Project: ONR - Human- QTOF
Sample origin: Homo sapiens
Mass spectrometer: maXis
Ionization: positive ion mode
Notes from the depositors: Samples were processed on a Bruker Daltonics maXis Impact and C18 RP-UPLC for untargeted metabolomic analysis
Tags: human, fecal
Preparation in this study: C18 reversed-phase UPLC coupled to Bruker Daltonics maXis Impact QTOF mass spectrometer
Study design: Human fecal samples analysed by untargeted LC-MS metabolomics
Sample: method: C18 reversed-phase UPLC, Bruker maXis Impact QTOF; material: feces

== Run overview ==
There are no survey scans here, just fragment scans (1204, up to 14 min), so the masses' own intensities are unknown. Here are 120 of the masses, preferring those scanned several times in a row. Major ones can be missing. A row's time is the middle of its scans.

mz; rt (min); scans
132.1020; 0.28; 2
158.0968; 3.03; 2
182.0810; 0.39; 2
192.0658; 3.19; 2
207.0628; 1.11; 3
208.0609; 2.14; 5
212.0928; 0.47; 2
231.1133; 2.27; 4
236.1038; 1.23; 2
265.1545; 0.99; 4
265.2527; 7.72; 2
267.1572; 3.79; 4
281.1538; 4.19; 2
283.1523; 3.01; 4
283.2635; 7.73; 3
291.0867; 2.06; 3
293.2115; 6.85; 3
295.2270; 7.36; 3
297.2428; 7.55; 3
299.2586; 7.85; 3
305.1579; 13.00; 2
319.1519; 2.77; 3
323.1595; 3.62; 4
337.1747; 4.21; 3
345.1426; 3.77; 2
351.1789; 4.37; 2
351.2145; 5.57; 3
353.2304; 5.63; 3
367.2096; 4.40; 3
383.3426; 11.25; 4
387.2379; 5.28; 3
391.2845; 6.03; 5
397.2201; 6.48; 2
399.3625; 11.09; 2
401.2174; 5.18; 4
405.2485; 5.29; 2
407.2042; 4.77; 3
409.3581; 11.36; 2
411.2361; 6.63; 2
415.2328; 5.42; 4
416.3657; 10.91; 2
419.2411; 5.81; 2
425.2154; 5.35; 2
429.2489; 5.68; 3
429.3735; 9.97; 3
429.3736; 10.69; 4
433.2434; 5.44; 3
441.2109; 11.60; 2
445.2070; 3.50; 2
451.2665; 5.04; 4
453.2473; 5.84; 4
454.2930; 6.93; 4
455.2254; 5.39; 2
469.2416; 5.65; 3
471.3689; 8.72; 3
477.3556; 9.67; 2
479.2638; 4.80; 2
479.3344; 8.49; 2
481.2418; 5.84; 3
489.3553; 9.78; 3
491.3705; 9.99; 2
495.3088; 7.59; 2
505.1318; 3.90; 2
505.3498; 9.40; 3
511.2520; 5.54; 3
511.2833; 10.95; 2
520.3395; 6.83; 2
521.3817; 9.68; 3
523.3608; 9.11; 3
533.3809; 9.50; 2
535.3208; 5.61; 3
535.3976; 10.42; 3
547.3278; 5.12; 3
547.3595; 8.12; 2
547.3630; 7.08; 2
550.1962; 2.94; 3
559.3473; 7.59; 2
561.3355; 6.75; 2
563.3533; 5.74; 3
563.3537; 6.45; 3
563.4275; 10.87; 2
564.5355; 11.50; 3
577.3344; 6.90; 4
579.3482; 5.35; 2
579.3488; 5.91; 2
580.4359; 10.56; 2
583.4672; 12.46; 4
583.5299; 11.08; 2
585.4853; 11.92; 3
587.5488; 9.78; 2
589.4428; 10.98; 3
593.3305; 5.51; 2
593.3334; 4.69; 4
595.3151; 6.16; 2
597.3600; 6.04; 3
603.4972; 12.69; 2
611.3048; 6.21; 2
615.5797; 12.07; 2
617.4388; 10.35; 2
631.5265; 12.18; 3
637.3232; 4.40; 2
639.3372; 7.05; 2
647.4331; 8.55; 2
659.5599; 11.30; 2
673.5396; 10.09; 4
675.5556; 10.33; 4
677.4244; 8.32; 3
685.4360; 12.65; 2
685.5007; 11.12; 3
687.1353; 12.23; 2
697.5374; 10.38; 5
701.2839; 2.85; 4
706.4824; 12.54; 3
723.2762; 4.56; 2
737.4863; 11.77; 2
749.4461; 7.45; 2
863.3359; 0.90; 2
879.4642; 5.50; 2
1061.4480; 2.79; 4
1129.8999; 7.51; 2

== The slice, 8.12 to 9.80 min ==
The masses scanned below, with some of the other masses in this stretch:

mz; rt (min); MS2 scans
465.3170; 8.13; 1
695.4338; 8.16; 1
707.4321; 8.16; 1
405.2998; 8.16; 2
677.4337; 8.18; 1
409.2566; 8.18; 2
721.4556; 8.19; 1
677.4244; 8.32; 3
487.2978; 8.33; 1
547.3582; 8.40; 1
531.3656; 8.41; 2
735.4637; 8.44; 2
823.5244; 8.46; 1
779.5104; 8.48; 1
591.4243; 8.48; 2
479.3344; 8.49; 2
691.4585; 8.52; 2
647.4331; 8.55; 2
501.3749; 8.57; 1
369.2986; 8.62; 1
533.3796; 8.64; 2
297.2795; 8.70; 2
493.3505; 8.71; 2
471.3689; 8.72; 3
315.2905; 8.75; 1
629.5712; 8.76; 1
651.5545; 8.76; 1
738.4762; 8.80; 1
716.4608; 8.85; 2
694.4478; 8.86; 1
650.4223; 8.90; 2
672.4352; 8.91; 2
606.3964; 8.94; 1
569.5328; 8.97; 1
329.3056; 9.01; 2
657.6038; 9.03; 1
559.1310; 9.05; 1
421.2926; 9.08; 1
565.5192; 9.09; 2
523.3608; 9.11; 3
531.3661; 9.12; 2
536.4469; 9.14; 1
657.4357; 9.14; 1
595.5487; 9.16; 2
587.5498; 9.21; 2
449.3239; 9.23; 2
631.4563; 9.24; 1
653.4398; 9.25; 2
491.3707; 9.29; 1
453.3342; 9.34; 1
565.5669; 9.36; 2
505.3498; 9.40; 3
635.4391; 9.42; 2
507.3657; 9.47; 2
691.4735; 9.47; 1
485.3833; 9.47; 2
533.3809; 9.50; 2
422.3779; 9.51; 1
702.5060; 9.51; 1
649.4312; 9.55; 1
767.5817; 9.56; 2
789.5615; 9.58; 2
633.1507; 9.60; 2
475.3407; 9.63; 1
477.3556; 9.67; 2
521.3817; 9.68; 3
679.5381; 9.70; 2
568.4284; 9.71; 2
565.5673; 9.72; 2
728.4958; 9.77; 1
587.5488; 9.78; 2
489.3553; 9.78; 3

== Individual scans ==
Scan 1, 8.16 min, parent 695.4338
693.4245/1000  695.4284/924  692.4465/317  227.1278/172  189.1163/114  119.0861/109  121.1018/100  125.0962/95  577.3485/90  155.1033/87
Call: Small ions: 125.0962 C8H13O+, 121.1018 C9H13+, 119.0861 C9H11+.

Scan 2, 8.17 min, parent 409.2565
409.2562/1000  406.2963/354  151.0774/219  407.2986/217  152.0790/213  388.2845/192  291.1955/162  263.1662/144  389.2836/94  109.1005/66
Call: Not annotated.

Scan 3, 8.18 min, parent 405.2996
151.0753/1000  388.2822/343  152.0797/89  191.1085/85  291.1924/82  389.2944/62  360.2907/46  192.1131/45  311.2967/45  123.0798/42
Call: [M+H]+ of C25H40O4; a weak lead is 11'-Carboxy-gamma-chromanol, Cc1c(O)cc2c(c1C)OC(C)(CCCC(C)CCCC(C)CCC(=O)O)CC2 or something close to it. This scan alone may not settle the call.
Fragment ions: 151.0753 = C9H11O2+; 123.0798 = C8H11O+

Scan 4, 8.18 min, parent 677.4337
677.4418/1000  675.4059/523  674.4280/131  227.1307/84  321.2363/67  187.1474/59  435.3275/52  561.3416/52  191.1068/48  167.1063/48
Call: Unassigned.

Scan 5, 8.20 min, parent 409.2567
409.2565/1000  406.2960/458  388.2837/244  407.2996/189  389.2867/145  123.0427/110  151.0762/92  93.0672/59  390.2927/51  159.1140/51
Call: Small ions: 151.0762 C9H11O2+.

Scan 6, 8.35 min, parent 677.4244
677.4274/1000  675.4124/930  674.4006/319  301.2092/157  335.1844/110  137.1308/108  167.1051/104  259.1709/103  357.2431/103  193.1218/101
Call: Best ion formula, uncertain: C36H62NaO10+.

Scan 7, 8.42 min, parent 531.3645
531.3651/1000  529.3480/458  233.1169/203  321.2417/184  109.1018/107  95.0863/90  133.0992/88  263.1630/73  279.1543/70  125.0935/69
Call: Best ion formula, uncertain: C30H52NaO6+. This scan alone may not settle the call.

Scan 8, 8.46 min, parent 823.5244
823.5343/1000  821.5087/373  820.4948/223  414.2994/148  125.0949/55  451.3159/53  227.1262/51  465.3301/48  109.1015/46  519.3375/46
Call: Small ions: 109.1015 C8H13+.

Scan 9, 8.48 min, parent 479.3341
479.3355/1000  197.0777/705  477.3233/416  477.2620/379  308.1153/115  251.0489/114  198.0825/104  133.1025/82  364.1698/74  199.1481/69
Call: Best ion formula, uncertain: C26H48NaO6+.

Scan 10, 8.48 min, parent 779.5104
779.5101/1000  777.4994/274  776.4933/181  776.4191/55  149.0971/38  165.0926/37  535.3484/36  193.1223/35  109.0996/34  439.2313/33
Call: Small ions: 149.0971 C10H13O+.

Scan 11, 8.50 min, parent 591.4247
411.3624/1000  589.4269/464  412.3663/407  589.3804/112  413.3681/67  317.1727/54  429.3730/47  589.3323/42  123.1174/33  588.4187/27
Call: C35H59O7+; most likely C35H58O7 as [M+H]+. No structure assigned.
Fragment ions: 429.3730 = C29H49O2+ (loss of C6H10O5); 411.3624 = C29H47O+ (loss of C6H12O6)
Ranked candidates for C35H58O7 [M+H]+: 0.47 CCC(CCC(C)C1CCC2C3C(=O)C=C4CC(OC5OC(CO)C(O)C(O)C5O)CCC4(C)C3CCC12C)C(C)C; 0.53 something else

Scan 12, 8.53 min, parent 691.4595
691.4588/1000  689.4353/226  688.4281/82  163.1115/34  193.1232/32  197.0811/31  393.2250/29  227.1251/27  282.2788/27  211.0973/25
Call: No confident match or formula.

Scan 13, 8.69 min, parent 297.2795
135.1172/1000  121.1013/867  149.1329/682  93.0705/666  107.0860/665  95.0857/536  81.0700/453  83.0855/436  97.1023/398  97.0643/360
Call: C19H37O2+; most likely C19H36O2 as [M+H]+. No structure assigned. Class: Fatty Acyls.
Fragment ions: 149.1329 = C11H17+; 135.1172 = C10H15+; 121.1013 = C9H13+; 107.0860 = C8H11+; 97.1023 = C7H13+; 97.0643 = C6H9O+; 95.0857 = C7H11+; 93.0705 = C7H9+; 83.0855 = C6H11+; 81.0700 = C6H9+

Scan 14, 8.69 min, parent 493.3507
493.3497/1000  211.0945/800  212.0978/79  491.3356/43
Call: Ion formula C27H50NaO6+; adduct and structure open.
Fragment ions: 493.3497 = precursor; 211.0945 = C9H16NaO4+

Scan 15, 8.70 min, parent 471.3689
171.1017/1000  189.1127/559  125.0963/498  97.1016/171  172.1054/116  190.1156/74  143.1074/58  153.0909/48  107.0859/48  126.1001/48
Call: Best ion formula, uncertain: C27H51O6+. Class: Fatty Acyls.
Fragment ions: 189.1127 = C9H17O4+; 171.1017 = C9H15O3+; 153.0909 = C9H13O2+; 143.1074 = C8H15O2+; 125.0963 = C8H13O+; 107.0859 = C8H11+; 97.1016 = C7H13+

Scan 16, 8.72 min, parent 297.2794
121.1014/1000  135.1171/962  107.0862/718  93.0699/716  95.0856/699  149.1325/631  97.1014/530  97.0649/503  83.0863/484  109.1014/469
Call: Ion formula C19H37O2+; adduct and structure open.
Fragment ions: 149.1325 = C11H17+; 135.1171 = C10H15+; 121.1014 = C9H13+; 109.1014 = C8H13+ (loss of C11H24O2); 107.0862 = C8H11+; 97.1014 = C7H13+; 97.0649 = C6H9O+; 95.0856 = C7H11+; 93.0699 = C7H9+; 83.0863 = C6H11+

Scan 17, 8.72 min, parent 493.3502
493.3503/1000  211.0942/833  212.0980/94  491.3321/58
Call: Ion formula C27H50NaO6+; adduct and structure open.
Fragment ions: 493.3503 = precursor; 211.0942 = C9H16NaO4+

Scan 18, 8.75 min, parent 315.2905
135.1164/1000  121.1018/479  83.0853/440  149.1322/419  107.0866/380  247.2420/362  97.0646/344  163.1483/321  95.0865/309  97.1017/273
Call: C19H39O3+; most likely C19H38O3 as [M+H]+. No structure assigned. Class: Fatty Acyls.
Fragment ions: 247.2420 = C18H31+; 163.1483 = C12H19+; 149.1322 = C11H17+; 135.1164 = C10H15+; 121.1018 = C9H13+; 107.0866 = C8H11+; 97.1017 = C7H13+; 97.0646 = C6H9O+; 95.0865 = C7H11+; 83.0853 = C6H11+

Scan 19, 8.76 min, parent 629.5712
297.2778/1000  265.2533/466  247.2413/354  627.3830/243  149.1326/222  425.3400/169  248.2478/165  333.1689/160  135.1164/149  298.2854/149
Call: Small ions: 149.1326 C11H17+, 135.1164 C10H15+.

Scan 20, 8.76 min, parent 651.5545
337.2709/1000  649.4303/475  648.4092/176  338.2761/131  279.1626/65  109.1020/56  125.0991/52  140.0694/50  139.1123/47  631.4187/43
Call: Elutes with scan 18, and together they fit one molecule, C19H38O3, as [M+H]+ there and [2M+Na]+ here. That would make the ion C38H76NaO6+.
Fragment ions: 337.2709 = C19H38NaO3+; 139.1123 = C9H15O+; 109.1020 = C8H13+

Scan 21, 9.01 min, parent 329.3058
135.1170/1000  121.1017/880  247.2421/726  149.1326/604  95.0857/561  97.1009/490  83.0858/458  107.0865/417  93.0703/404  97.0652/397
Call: C20H41O3+; most likely C20H40O3 as [M+H]+. No structure assigned. Class: Fatty Acyls.
Fragment ions: 247.2421 = C18H31+; 149.1326 = C11H17+; 135.1170 = C10H15+; 121.1017 = C9H13+; 107.0865 = C8H11+; 97.1009 = C7H13+; 97.0652 = C6H9O+; 95.0857 = C7H11+; 93.0703 = C7H9+; 83.0858 = C6H11+
Ranked candidates for C20H40O3 [M+H]+: 0.06 ethyl 12-hydroxyoctadecanoate, CCCCCCC(O)CCCCCCCCCCC(=O)OCC; 0.06 ethyl 10-hydroxyoctadecanoate, CCCCCCCCC(O)CCCCCCCCC(=O)OCC; 0.04 ethyl 9-hydroxyoctadecanoate, CCCCCCCCCC(O)CCCCCCCC(=O)OCC; 0.03 ethyl 7-hydroxyoctadecanoate, CCCCCCCCCCCC(O)CCCCCC(=O)OCC; 0.81 something else

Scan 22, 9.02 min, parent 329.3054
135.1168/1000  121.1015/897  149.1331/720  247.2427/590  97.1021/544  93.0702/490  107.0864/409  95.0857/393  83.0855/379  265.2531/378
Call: C20H41O3+; most likely C20H40O3 as [M+H]+. No structure assigned. Class: Fatty Acyls.
Fragment ions: 265.2531 = C18H33O+; 247.2427 = C18H31+; 149.1331 = C11H17+; 135.1168 = C10H15+; 121.1015 = C9H13+; 107.0864 = C8H11+; 97.1021 = C7H13+; 95.0857 = C7H11+; 93.0702 = C7H9+; 83.0855 = C6H11+
Ranked candidates for C20H40O3 [M+H]+: 0.08 ethyl 18-hydroxyoctadecanoate, CCOC(=O)CCCCCCCCCCCCCCCCCO; 0.06 ethyl 12-hydroxyoctadecanoate, CCCCCCC(O)CCCCCCCCCCC(=O)OCC; 0.04 ethyl 10-hydroxyoctadecanoate, CCCCCCCCC(O)CCCCCCCCC(=O)OCC; 0.82 something else

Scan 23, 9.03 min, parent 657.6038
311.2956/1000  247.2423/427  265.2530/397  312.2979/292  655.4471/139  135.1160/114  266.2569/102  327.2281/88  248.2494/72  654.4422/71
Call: Ion formula C40H81O6+; adduct and structure open. Class: Fatty Acyls.
Fragment ions: 311.2956 = C20H39O2+; 265.2530 = C18H33O+; 247.2423 = C18H31+

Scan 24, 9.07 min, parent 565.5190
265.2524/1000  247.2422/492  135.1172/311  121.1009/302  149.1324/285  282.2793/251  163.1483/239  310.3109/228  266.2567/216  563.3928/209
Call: Ion formula C36H69O4+; adduct and structure open.
Fragment ions: 265.2524 = C18H33O+; 247.2422 = C18H31+; 163.1483 = C12H19+; 149.1324 = C11H17+; 135.1172 = C10H15+; 121.1009 = C9H13+

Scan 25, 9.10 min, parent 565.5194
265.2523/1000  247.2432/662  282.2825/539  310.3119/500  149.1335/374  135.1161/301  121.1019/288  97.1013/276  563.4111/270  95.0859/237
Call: Ion formula C36H69O4+; adduct and structure open.
Fragment ions: 265.2523 = C18H33O+; 247.2432 = C18H31+; 149.1335 = C11H17+; 121.1019 = C9H13+; 97.1013 = C7H13+; 95.0859 = C7H11+

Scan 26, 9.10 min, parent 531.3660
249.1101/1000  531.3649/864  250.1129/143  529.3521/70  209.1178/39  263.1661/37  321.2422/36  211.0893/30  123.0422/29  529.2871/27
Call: C30H52NaO6+; most likely C30H52O6 as [M+Na]+. No structure assigned.
Fragment ions: 531.3649 = precursor; 249.1101 = C12H18NaO4+

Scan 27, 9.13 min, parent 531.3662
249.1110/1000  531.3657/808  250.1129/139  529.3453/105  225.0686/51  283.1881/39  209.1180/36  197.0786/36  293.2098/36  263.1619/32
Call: C30H52NaO6+; most likely C30H52O6 as [M+Na]+. No structure assigned.
Fragment ions: 531.3657 = precursor; 249.1110 = C12H18NaO4+

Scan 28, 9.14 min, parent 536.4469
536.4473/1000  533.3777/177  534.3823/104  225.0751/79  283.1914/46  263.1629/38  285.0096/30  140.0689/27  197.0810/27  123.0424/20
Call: Unknown.

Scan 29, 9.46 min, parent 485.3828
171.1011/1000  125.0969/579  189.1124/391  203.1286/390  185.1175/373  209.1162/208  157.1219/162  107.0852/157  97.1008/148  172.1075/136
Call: C28H53O6+; most likely C28H52O6 as [M+H]+. No structure assigned.
Fragment ions: 203.1286 = C10H19O4+; 189.1124 = C9H17O4+; 185.1175 = C10H17O3+; 171.1011 = C9H15O3+; 157.1219 = C9H17O2+; 125.0969 = C8H13O+; 107.0852 = C8H11+; 97.1008 = C7H13+

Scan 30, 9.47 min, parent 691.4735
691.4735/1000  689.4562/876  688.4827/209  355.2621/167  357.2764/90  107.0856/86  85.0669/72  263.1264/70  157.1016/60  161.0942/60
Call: Small ions: 157.1016 C12H13+, 107.0856 C8H11+.

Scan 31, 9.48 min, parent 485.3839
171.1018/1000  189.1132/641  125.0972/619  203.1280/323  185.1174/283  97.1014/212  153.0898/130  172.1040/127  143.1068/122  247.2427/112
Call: C28H53O6+; most likely C28H52O6 as [M+H]+. No structure assigned.
Fragment ions: 247.2427 = C18H31+; 203.1280 = C10H19O4+; 189.1132 = C9H17O4+; 185.1174 = C10H17O3+; 171.1018 = C9H15O3+; 143.1068 = C8H15O2+; 125.0972 = C8H13O+; 97.1014 = C7H13+

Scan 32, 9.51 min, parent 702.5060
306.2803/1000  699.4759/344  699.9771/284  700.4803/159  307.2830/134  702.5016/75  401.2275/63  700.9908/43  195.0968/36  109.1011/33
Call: Best ion formula, uncertain: C38H73NO8P+. Class: Glycerophospholipids.
Fragment ions: 702.5016 = precursor; 306.2803 = C20H36NO+
Ranked candidates for C38H72NO8P [M+H]+: 0.29 CCCCCC=CCC=CCCCCCCCC(=O)NCCOP(=O)(O)OCC(COCCCCCCCCCCC(C)C)OC(C)=O; 0.20 CCCCCC=CCC=CCCCCCCCC(=O)NCCOP(=O)(O)OCC(O)COC(=O)CCCCCCCCCCCCCC; 0.51 something else

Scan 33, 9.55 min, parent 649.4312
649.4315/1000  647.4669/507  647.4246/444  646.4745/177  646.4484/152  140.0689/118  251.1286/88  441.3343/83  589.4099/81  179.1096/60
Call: Losses from the precursor: C2H4O2 to 589.4099.

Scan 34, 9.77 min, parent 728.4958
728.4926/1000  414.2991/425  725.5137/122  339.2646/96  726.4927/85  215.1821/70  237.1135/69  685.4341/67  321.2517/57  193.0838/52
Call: No annotation.

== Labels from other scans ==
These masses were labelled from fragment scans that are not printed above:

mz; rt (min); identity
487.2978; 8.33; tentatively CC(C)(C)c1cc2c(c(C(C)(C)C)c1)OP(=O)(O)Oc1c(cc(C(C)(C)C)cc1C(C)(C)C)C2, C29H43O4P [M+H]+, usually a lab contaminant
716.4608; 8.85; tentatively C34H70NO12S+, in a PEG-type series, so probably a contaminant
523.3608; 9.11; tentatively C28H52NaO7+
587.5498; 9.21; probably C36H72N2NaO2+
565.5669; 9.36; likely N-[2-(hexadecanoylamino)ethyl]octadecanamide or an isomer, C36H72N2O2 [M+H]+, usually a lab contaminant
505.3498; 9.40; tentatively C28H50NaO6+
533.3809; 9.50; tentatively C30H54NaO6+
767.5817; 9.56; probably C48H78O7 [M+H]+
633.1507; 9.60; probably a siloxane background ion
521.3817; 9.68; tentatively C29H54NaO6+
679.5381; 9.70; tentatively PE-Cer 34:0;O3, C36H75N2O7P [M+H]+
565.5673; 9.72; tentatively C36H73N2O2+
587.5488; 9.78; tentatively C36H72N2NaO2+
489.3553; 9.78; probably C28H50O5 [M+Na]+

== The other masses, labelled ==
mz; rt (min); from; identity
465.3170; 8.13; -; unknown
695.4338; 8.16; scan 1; unknown
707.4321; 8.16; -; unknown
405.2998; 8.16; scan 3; tentatively 11'-Carboxy-gamma-chromanol or an isomer, C25H40O4 [M+H]+
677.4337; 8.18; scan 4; unknown
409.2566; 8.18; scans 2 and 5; unknown
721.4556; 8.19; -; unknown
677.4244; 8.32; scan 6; tentatively C36H62NaO10+
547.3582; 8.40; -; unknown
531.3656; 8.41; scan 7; tentatively C30H52NaO6+
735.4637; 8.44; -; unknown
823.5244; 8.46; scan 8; unknown
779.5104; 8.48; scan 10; unknown
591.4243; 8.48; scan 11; probably C35H58O7 [M+H]+
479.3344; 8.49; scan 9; tentatively C26H48NaO6+
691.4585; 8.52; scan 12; unknown
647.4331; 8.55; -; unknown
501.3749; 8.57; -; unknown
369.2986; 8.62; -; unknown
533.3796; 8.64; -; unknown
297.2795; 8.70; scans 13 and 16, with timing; probably [M+H-H2O]+ of the molecule that gives 315.2905 (C19H38O3)
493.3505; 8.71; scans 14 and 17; C27H50NaO6+
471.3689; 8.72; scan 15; tentatively C27H51O6+
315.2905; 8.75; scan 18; probably C19H38O3 [M+H]+
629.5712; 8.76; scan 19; unknown
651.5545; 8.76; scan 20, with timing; probably [2M+Na]+ of the molecule that gives 315.2905 (C19H38O3)
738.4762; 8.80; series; likely a PEG-type polymer or detergent, in a series 44.026 Da apart in neutral mass
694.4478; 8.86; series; likely a PEG-type polymer or detergent, in a series 44.026 Da apart in neutral mass
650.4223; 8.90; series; likely a PEG-type polymer or detergent, in a series 44.026 Da apart in neutral mass
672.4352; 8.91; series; likely a PEG-type polymer or detergent, in a series 44.026 Da apart in neutral mass
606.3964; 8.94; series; likely a PEG-type polymer or detergent, in a series 44.026 Da apart in neutral mass
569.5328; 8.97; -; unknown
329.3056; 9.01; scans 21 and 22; probably C20H40O3 [M+H]+
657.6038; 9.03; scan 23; C40H81O6+
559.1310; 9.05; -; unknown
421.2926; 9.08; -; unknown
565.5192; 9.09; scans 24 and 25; C36H69O4+
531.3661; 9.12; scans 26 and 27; probably C30H52O6 [M+Na]+
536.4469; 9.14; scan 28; unknown
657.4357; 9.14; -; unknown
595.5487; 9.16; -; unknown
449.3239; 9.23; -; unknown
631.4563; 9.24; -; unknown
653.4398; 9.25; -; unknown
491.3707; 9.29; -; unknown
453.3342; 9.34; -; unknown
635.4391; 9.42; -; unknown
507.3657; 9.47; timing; probably [M+Na]+ of the molecule that gives 485.3833 (C28H52O6)
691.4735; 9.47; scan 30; unknown
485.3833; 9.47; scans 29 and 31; probably C28H52O6 [M+H]+
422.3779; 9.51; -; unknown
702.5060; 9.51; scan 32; tentatively C38H73NO8P+
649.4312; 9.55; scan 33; unknown
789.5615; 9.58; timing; probably [M+Na]+ of the molecule that gives 767.5817 (C48H78O7)
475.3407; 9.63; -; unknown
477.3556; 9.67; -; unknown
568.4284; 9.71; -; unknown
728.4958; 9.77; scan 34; unknown

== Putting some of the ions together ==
- At 8.75 min, 3 masses probably come from one molecule, C19H38O3: 315.2905 [M+H]+, 297.2795 [M+H-H2O]+ and 651.5545 [2M+Na]+.
- At 9.47 min, 2 masses probably come from one molecule, C28H52O6: 485.3833 [M+H]+ and 507.3657 [M+Na]+.
- At 9.56 min, 2 masses probably come from one molecule, C48H78O7: 767.5817 [M+H]+ and 789.5615 [M+Na]+.